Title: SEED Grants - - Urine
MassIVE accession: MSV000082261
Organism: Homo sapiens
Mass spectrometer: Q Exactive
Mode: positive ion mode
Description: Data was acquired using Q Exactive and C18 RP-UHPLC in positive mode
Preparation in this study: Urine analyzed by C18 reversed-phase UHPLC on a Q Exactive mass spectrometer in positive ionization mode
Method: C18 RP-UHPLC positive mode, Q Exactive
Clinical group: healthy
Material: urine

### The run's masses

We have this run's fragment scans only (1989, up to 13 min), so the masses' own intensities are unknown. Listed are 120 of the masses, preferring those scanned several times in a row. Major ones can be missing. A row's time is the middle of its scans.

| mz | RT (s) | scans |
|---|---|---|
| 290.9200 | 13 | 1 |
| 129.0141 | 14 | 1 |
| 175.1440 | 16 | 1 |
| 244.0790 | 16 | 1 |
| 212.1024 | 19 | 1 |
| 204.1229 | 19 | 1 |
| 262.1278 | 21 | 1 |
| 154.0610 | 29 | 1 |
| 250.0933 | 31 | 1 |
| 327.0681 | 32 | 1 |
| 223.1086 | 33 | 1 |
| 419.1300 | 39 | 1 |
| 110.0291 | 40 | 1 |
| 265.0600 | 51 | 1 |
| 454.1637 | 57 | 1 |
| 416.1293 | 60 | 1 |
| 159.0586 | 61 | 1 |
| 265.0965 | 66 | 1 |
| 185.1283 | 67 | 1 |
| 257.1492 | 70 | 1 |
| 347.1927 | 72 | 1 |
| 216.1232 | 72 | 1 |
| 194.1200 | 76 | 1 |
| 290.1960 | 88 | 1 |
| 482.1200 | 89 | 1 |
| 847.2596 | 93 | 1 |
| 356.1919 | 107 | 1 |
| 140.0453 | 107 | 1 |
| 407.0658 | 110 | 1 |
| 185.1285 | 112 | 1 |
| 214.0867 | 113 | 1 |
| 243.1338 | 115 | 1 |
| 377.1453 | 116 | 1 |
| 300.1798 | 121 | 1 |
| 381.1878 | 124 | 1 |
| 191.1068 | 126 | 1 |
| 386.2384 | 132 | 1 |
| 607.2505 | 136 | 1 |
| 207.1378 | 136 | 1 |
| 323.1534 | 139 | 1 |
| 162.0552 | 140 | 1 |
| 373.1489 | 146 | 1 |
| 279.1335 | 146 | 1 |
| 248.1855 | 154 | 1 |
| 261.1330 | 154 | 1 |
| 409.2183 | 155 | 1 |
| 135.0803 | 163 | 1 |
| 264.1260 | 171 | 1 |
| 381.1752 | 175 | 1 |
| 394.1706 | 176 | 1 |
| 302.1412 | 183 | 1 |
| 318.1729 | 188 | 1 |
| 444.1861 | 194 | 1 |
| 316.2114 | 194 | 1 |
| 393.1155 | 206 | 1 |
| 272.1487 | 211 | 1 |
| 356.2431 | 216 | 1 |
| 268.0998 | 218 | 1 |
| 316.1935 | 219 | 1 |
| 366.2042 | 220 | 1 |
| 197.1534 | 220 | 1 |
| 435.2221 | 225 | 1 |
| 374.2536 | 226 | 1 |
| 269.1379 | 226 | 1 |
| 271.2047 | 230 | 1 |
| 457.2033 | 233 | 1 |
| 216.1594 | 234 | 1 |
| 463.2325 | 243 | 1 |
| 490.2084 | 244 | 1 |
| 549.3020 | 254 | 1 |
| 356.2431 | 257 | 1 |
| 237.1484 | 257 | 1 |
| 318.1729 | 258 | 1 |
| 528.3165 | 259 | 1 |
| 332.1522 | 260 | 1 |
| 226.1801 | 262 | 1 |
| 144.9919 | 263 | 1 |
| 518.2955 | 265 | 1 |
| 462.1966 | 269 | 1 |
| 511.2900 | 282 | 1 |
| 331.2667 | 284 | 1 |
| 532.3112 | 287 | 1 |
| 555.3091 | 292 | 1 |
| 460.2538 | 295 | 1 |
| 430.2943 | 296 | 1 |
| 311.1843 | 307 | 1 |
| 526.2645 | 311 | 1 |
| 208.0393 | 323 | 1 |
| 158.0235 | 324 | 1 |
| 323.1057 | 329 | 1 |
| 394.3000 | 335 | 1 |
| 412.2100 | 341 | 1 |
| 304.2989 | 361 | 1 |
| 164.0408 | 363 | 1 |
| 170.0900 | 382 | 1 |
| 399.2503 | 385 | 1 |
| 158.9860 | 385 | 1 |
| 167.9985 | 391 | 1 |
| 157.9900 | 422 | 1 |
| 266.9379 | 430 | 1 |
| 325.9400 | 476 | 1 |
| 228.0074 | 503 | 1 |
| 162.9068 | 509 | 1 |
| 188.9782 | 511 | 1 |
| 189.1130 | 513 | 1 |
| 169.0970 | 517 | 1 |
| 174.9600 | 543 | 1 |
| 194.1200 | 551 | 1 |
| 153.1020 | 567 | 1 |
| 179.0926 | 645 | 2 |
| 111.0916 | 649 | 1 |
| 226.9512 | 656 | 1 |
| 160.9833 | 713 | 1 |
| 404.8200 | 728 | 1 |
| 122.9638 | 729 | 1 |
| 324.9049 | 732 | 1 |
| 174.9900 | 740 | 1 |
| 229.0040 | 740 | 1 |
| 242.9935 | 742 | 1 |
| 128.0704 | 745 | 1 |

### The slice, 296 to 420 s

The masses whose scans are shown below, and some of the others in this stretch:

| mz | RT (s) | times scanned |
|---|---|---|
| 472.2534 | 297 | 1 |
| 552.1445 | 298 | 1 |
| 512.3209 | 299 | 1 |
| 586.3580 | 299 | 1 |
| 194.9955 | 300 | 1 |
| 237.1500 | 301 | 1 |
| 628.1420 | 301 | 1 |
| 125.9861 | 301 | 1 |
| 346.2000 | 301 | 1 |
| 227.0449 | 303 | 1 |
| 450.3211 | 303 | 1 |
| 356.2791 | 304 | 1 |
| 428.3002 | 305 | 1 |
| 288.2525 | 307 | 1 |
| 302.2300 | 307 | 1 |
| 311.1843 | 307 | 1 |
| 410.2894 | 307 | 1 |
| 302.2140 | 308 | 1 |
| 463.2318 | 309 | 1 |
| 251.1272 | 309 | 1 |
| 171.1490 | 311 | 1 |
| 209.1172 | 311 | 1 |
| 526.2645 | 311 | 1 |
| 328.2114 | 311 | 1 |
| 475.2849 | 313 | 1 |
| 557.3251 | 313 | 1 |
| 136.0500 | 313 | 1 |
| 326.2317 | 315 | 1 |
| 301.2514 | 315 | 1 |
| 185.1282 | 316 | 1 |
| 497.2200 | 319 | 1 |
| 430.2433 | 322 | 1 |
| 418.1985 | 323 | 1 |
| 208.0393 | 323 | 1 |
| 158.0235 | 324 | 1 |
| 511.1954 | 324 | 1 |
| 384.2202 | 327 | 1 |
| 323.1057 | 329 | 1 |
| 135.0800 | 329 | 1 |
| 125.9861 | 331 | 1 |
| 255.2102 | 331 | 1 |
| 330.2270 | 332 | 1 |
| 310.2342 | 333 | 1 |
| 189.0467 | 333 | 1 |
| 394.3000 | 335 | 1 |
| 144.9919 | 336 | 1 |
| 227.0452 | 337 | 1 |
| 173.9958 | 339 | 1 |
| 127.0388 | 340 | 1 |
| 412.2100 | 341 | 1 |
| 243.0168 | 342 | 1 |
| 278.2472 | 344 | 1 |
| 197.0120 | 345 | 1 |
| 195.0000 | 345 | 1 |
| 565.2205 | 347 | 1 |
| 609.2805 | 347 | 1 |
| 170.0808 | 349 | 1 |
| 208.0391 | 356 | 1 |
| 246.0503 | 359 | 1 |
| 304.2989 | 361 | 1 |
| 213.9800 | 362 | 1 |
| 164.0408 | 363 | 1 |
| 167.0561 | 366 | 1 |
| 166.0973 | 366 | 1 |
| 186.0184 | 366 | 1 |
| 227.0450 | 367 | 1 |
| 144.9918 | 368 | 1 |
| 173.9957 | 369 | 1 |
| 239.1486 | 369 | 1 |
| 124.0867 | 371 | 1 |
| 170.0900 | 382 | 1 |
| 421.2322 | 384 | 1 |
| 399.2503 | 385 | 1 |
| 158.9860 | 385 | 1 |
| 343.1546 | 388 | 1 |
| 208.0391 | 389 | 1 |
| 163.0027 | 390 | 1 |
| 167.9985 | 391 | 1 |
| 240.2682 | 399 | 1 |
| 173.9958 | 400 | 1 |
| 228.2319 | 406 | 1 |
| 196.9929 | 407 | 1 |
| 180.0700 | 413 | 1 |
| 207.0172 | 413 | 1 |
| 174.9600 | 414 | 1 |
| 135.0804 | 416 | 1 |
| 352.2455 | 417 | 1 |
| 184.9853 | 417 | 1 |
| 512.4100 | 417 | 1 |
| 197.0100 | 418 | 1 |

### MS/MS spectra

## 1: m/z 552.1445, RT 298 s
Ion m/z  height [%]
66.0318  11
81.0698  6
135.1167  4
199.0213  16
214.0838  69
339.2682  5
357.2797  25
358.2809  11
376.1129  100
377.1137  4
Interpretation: Formula candidates: C19H32NNaO14P+ 0.22. Losses from the precursor: C6H8O6 to 376.1129. By mass alone: 81.0698 C6H9+.

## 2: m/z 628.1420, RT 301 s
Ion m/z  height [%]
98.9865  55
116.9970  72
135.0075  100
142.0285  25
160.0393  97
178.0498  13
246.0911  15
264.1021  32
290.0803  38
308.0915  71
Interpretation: Formula candidates: C27H31ClNO14+ 0.11.

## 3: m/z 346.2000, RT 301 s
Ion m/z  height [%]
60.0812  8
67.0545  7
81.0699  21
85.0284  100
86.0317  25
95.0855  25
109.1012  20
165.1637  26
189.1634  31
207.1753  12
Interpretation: Formula candidates: C20H28NO4+ 0.48. By mass alone: 165.1637 C12H21+, 109.1012 C8H13+, 95.0855 C7H11+, 85.0284 C4H5O2+, 81.0699 C6H9+, 67.0545 C5H7+, 60.0812 C3H10N+. Possible markers: 85.0284 (the acylcarnitine marker).

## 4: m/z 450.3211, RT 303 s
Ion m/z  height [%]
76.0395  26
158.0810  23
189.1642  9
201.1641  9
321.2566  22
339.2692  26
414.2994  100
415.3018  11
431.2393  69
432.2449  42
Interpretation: Likely Glycoursodeoxycholic acid, CC(CCC(=O)NCC(=O)O)C1CCC2C3C(O)CC4CC(O)CCC4(C)C3CCC12C or a close isomer (C26H43NO5, [M+H]+). (p = 0.86). Class: Steroids and steroid derivatives.
Peak assignments: 76.0395 C2H6NO2+ | 158.0810 C7H12NO3+ | 189.1642 C14H21+ | 201.1641 C15H21+ | 321.2566 C24H33+ | 339.2692 C24H35O+ | 414.2994 C26H40NO3+

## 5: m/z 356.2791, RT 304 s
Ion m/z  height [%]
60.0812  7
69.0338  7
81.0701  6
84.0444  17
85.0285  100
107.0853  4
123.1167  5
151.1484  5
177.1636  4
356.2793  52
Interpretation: [M+H]+ of CAR 13:1, C20H37NO4 (rule-based lipid annotation).
Peak assignments: 60.0812 C3H10N+ | 69.0338 C4H5O+ | 81.0701 C6H9+ | 84.0444 C4H6NO+ | 85.0285 C4H5O2+ | 107.0853 C8H11+ | 123.1167 C9H15+ | 151.1484 C11H19+ | 177.1636 C13H21+ | 356.2793 C20H38NO4+ (precursor)

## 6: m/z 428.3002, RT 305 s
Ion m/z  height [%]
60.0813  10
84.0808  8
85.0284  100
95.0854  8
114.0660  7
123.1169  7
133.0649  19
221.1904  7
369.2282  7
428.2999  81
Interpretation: Lipid: CAR 16:2;O2 (C23H41NO6, [M+H]+). Only the carbons, unsaturation and extra oxygens of the chain are known.
Peak assignments: 60.0813 C3H10N+ | 84.0808 C5H10N+ | 85.0284 C4H5O2+ | 95.0854 C7H11+ | 123.1169 C9H15+ | 133.0649 C9H9O+ | 221.1904 C15H25O+ | 369.2282 C20H33O6+ | 428.2999 C23H42NO6+ (precursor)

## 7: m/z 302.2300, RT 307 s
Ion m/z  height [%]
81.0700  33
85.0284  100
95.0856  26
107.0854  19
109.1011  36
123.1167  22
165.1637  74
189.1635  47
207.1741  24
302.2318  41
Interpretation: Ion formula probably C16H32NO4+. (p = 0.72).
Peak assignments: 81.0700 C6H9+ | 85.0284 C4H5O2+ | 95.0856 C7H11+ | 107.0854 C8H11+ | 109.1011 C8H13+ | 123.1167 C9H15+ | 165.1637 C12H21+ | 189.1635 C14H21+ | 207.1741 C14H23O+ | 302.2318 C16H32NO4+ (precursor)

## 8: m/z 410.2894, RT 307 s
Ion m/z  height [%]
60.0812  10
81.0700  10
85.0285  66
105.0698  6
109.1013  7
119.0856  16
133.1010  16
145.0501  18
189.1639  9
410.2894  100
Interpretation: Level 3: CAR 16:3;O | C23H39NO5 | [M+H]+.
Peak assignments: 60.0812 C3H10N+ | 81.0700 C6H9+ | 85.0285 C4H5O2+ | 105.0698 C8H9+ | 109.1013 C8H13+ | 119.0856 C9H11+ | 133.1010 C10H13+ | 145.0501 C6H9O4+ | 189.1639 C14H21+ | 410.2894 C23H40NO5+ (precursor)

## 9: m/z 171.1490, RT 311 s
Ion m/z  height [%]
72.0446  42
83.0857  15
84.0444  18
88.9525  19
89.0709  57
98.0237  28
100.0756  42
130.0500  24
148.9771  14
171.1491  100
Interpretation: C9H19N2O+; most likely C9H18N2O as [M+H]+. No structure assigned. (p = 0.95).
Peak assignments: 72.0446 C3H6NO+ | 83.0857 C6H11+ | 84.0444 C4H6NO+ | 89.0709 C3H9N2O+ | 100.0756 C5H10NO+ | 171.1491 C9H19N2O+ (precursor)

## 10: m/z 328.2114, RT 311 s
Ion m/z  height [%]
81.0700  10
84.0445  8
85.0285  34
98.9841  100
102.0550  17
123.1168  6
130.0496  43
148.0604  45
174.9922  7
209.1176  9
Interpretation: Ion formula C17H30NO5+; adduct and structure open. (p = 0.99). Class: Carboxylic acids and derivatives.
Peak assignments: 81.0700 C6H9+ | 84.0445 C4H6NO+ | 85.0285 C4H5O2+ | 102.0550 C4H8NO2+ | 123.1168 C9H15+ | 130.0496 C5H8NO3+ | 148.0604 C5H10NO4+ | 209.1176 C12H17O3+

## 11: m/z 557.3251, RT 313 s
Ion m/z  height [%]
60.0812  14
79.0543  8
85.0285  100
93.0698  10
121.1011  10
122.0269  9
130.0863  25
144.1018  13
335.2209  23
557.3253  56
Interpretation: Formula candidates: C28H49N2O7S+ 0.21. By mass alone: 144.1018 C7H14NO2+, 130.0863 C6H12NO2+, 121.1011 C9H13+, 93.0698 C7H9+, 85.0285 C4H5O2+, 79.0543 C6H7+, 60.0812 C3H10N+. Possible markers: 85.0285 (the acylcarnitine marker).

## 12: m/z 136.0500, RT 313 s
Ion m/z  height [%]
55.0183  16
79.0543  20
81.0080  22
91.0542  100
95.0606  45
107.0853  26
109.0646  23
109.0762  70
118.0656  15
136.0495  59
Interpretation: By mass alone: 91.0542 C7H7+, 79.0543 C6H7+, 55.0183 C3H3O+. Possible markers: 91.0542 (benzyl or tropylium).

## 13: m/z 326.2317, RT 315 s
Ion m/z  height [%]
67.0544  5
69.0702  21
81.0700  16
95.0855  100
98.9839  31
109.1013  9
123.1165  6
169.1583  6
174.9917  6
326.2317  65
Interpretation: Ion formula probably C18H32NO4+. Another ion of the same compound would help confirm this. (p = 0.63).
Peak assignments: 67.0544 C5H7+ | 69.0702 C5H9+ | 81.0700 C6H9+ | 95.0855 C7H11+ | 109.1013 C8H13+ | 123.1165 C9H15+ | 169.1583 C11H21O+ | 326.2317 C18H32NO4+ (precursor)

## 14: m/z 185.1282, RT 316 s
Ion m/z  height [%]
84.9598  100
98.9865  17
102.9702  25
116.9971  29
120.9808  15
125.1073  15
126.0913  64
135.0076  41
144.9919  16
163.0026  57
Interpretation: C9H17N2O2+; most likely C9H16N2O2 as [M+H]+. No structure assigned. Much of the strong signal is not assigned to this ion.

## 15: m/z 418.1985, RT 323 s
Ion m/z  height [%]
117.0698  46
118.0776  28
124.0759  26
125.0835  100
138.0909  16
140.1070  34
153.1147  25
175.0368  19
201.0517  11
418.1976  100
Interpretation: Formula candidates: C19H33NO7P+ 0.54; C24H29NNaO4+ 0.10. Assuming C19H33NO7P+: fragments: 201.0517 C5H14O6P+, 175.0368 C3H12O6P+, 140.1070 C8H14NO+, 138.0909 C8H12NO+, 124.0759 C7H10NO+, 117.0698 C9H9+.

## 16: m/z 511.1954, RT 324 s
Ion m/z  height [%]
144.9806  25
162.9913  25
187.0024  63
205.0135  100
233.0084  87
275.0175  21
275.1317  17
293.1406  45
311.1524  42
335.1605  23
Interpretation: No annotation.

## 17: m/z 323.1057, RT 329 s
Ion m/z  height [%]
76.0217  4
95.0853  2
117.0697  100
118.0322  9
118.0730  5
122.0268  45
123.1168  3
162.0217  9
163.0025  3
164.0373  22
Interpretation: Ion formula probably C15H19N2O4S+. (p = 0.58). Class: Carboxylic acids and derivatives.
Peak assignments: 117.0697 C9H9+ | 118.0322 C4H8NOS+ | 122.0268 C3H8NO2S+ | 162.0217 C5H8NO3S+ | 164.0373 C5H10NO3S+

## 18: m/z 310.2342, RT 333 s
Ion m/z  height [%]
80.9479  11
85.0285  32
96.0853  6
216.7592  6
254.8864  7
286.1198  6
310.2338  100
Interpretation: Ion formula C16H33NNaO3+; adduct and structure open. Another ion of the same compound would help confirm this.

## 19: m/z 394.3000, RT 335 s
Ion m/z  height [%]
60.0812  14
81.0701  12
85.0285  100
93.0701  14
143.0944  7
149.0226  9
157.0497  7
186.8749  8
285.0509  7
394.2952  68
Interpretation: By mass alone: 157.0497 C7H9O4+, 93.0701 C7H9+, 85.0285 C4H5O2+, 81.0701 C6H9+, 60.0812 C3H10N+. Possible markers: 85.0285 (the acylcarnitine marker).

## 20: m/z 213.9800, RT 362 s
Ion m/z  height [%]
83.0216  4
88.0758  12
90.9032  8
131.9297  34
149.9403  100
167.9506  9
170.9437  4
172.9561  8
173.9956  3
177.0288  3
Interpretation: Likely inorganic or metal-containing ion. (p = 0.80)

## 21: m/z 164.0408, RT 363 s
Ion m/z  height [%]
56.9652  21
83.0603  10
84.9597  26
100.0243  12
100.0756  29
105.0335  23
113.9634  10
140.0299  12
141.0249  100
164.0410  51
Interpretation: Losses from the precursor: CH2O2 + H2O to 100.0243.

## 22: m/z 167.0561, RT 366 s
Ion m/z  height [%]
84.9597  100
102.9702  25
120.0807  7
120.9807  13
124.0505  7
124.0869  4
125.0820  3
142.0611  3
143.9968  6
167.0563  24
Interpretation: C6H7N4O2+; most likely C6H6N4O2 as [M+H]+. No structure assigned. Much of the strong signal is not assigned to this ion.

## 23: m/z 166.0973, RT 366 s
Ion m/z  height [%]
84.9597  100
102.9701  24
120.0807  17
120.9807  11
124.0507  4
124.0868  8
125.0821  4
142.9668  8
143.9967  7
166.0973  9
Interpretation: Ion formula probably C8H12N3O+. A better scan would help confirm this. Much of the strong signal is not assigned to this ion.

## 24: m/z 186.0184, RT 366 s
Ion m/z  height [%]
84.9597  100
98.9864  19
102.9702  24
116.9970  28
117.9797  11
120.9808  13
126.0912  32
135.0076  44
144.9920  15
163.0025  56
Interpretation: Likely inorganic or metal-containing ion. A better scan would help confirm this. (p = 0.78)

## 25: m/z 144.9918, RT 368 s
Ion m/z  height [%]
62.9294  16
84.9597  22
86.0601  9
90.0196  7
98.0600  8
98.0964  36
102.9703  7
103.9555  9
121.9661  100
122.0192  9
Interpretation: Unknown.

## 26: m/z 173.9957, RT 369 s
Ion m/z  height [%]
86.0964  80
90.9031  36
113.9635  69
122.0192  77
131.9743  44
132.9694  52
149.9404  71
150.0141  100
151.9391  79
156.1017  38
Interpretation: Unassigned.

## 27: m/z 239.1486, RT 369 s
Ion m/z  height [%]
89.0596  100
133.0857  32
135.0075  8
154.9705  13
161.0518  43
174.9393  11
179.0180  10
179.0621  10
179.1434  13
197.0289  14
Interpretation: Tentatively pentaethylene glycol, OCCOCCOCCOCCOCCO (C10H22O6, [M+H]+). (p = 0.62).
Chance of each structure for C10H22O6 [M+H]+: pentaethylene glycol, OCCOCCOCCOCCOCCO, p=0.62 | none of these, p=0.38
Peak assignments: 89.0596 C4H9O2+ | 133.0857 C6H13O3+

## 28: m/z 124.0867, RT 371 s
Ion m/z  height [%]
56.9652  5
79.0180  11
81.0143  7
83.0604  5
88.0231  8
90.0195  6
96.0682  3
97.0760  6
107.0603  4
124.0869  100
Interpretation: Ion formula probably C6H10N3+.

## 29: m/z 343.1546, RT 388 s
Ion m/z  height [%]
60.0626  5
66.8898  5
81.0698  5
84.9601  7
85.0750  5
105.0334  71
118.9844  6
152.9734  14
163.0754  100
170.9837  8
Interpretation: Tentatively Di(propylene glycol) dibenzoate, CC(COCC(C)OC(=O)c1ccccc1)OC(=O)c1ccccc1 (C20H22O5, [M+H]+). (p = 0.51). Class: Benzene and substituted derivatives.
Chance of each structure for C20H22O5 [M+H]+: Di(propylene glycol) dibenzoate, CC(COCC(C)OC(=O)c1ccccc1)OC(=O)c1ccccc1, p=0.51 | 2-(2-benzoyloxypropoxy)propyl benzoate, CC(COC(=O)c1ccccc1)OCC(C)OC(=O)c1ccccc1, p=0.22 | 3-(3-benzoyloxypropoxy)propyl benzoate, O=C(OCCCOCCCOC(=O)c1ccccc1)c1ccccc1, p=0.12 | 2-(1-benzoyloxypropan-2-yloxy)propyl benzoate, CC(COC(=O)c1ccccc1)OC(C)COC(=O)c1ccccc1, p=0.06 | none of these, p=0.09
Peak assignments: 81.0698 C6H9+ | 105.0334 C7H5O+ | 163.0754 C10H11O2+

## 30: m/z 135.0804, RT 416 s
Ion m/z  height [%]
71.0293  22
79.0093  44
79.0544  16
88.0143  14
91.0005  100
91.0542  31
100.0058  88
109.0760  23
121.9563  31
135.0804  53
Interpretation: Ion formula probably C9H11O+. A better scan would help confirm this. Much of the strong signal is not assigned to this ion.

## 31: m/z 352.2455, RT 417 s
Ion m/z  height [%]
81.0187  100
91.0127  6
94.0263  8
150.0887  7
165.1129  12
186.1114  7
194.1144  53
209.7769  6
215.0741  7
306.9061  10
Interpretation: C18H35NNaO4+; most likely C18H35NO4 as [M+Na]+. No structure assigned. (p = 0.74).
Chance of each structure for C18H35NO4 [M+Na]+: CCCCCCCCC1OOC(CCCCCCCC(N)=O)O1 (in silico), p=0.19 | none of these, p=0.81
Peak assignments: 94.0263 C3H5NNaO+ | 150.0887 C7H13NNaO+ | 165.1129 C7H17O4+ | 194.1144 C9H17NNaO2+

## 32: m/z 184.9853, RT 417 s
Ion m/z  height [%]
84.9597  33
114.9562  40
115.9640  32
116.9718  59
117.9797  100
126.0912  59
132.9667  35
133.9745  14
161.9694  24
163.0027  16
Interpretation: Likely inorganic or metal-containing ion. (p = 0.80)

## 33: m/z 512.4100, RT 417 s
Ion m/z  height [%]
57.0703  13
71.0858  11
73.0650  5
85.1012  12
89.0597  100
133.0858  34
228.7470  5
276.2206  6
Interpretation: By mass alone: 133.0858 C6H13O3+, 89.0597 C4H9O2+, 85.1012 C6H13+, 71.0858 C5H11+, 57.0703 C4H9+. Possible markers: 133.0858 (polyethylene glycol unit), 89.0597 (polyethylene glycol unit).

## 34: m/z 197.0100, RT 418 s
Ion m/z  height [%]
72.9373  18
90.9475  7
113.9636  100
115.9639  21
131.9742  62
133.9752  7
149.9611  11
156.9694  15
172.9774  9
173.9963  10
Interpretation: Likely inorganic or metal-containing ion. (p = 0.80)

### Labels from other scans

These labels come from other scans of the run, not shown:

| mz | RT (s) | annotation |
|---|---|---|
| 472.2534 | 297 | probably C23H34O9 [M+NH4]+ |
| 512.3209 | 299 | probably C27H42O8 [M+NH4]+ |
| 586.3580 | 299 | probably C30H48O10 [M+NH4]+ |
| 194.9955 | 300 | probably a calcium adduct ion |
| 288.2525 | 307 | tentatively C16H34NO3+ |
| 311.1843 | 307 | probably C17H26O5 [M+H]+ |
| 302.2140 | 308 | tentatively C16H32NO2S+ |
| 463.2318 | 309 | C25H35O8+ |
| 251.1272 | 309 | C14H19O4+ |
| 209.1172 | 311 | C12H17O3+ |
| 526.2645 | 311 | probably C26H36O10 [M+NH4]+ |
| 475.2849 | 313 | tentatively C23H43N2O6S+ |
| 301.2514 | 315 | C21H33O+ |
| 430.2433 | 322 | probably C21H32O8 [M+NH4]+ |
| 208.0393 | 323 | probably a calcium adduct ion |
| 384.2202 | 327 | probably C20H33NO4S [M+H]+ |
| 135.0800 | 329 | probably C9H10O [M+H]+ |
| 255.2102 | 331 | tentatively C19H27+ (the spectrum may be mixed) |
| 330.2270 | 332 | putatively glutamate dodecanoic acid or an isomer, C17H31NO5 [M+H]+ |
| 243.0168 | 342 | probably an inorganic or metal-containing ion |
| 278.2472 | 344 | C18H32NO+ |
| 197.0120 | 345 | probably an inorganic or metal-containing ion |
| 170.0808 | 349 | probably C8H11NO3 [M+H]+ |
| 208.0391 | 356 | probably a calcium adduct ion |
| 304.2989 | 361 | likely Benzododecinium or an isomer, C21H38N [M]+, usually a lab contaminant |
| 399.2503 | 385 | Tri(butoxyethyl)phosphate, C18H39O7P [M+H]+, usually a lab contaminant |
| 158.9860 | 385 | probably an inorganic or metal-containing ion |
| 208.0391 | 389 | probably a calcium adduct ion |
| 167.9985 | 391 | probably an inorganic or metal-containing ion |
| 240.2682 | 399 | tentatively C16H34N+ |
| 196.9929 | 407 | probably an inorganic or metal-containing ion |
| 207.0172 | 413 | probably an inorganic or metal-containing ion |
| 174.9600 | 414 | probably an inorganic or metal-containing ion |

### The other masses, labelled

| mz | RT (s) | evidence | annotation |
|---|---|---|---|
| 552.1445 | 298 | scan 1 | not assigned |
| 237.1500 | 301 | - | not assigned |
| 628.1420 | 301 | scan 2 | not assigned |
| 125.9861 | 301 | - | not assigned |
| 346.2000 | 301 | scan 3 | not assigned |
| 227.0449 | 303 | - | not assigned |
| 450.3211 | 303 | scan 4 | likely Glycoursodeoxycholic acid or an isomer, C26H43NO5 [M+H]+ |
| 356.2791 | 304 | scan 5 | CAR 13:1, C20H37NO4 [M+H]+ |
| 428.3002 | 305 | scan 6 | CAR 16:2;O2, C23H41NO6 [M+H]+ |
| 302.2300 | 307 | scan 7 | tentatively C16H32NO4+ |
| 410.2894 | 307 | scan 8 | CAR 16:3;O, C23H39NO5 [M+H]+ |
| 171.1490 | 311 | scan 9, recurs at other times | probably C9H18N2O [M+H]+ (perhaps background, or a peak's tail) |
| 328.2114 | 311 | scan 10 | C17H30NO5+ |
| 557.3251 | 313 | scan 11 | not assigned |
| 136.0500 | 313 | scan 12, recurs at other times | not assigned (perhaps background, or a peak's tail) |
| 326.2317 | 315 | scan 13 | tentatively C18H32NO4+ |
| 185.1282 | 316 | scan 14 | probably C9H16N2O2 [M+H]+ (the spectrum may be mixed) |
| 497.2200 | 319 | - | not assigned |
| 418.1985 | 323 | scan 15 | not assigned |
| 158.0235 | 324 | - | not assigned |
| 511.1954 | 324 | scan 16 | not assigned |
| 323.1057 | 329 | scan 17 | tentatively C15H19N2O4S+ |
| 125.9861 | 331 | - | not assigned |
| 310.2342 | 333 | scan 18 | probably C16H33NNaO3+ |
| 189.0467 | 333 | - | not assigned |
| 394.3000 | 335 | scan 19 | not assigned |
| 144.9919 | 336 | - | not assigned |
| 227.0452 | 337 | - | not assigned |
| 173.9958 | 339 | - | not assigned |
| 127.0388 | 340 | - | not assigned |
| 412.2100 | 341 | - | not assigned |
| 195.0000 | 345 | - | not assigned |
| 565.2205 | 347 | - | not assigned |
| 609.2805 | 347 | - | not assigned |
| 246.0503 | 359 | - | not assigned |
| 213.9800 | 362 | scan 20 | probably an inorganic or metal-containing ion |
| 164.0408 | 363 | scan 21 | not assigned |
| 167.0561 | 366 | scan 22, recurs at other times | probably C6H6N4O2 [M+H]+ (the spectrum may be mixed) (perhaps background, or a peak's tail) |
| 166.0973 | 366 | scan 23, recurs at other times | tentatively C8H12N3O+ (the spectrum may be mixed) (perhaps background, or a peak's tail) |
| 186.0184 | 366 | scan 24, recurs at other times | probably an inorganic or metal-containing ion (perhaps background, or a peak's tail) |
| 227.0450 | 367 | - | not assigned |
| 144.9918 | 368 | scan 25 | not assigned |
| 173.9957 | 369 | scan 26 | not assigned |
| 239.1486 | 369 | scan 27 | tentatively pentaethylene glycol, C10H22O6 [M+H]+, usually a lab contaminant |
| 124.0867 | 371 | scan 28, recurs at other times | tentatively C6H10N3+ (perhaps background, or a peak's tail) |
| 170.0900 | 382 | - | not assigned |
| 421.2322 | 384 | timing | probably [M+Na]+ of the molecule that gives 399.2503 (Tri(butoxyethyl)phosphate), usually a lab contaminant |
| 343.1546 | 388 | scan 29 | tentatively Di(propylene glycol) dibenzoate, C20H22O5 [M+H]+, usually a lab contaminant |
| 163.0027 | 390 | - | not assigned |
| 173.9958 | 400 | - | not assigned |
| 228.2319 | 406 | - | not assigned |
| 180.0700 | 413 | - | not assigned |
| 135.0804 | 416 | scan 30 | tentatively C9H11O+ (the spectrum may be mixed) |
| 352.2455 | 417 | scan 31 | probably C18H35NO4 [M+Na]+ |
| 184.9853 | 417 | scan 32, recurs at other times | probably an inorganic or metal-containing ion (perhaps background, or a peak's tail) |
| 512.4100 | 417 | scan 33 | not assigned |
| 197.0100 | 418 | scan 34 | probably an inorganic or metal-containing ion |

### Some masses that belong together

- At 385 s, 2 masses probably come from one molecule, Tri(butoxyethyl)phosphate (C18H39O7P), usually a lab contaminant: 399.2503 [M+H]+ and 421.2322 [M+Na]+.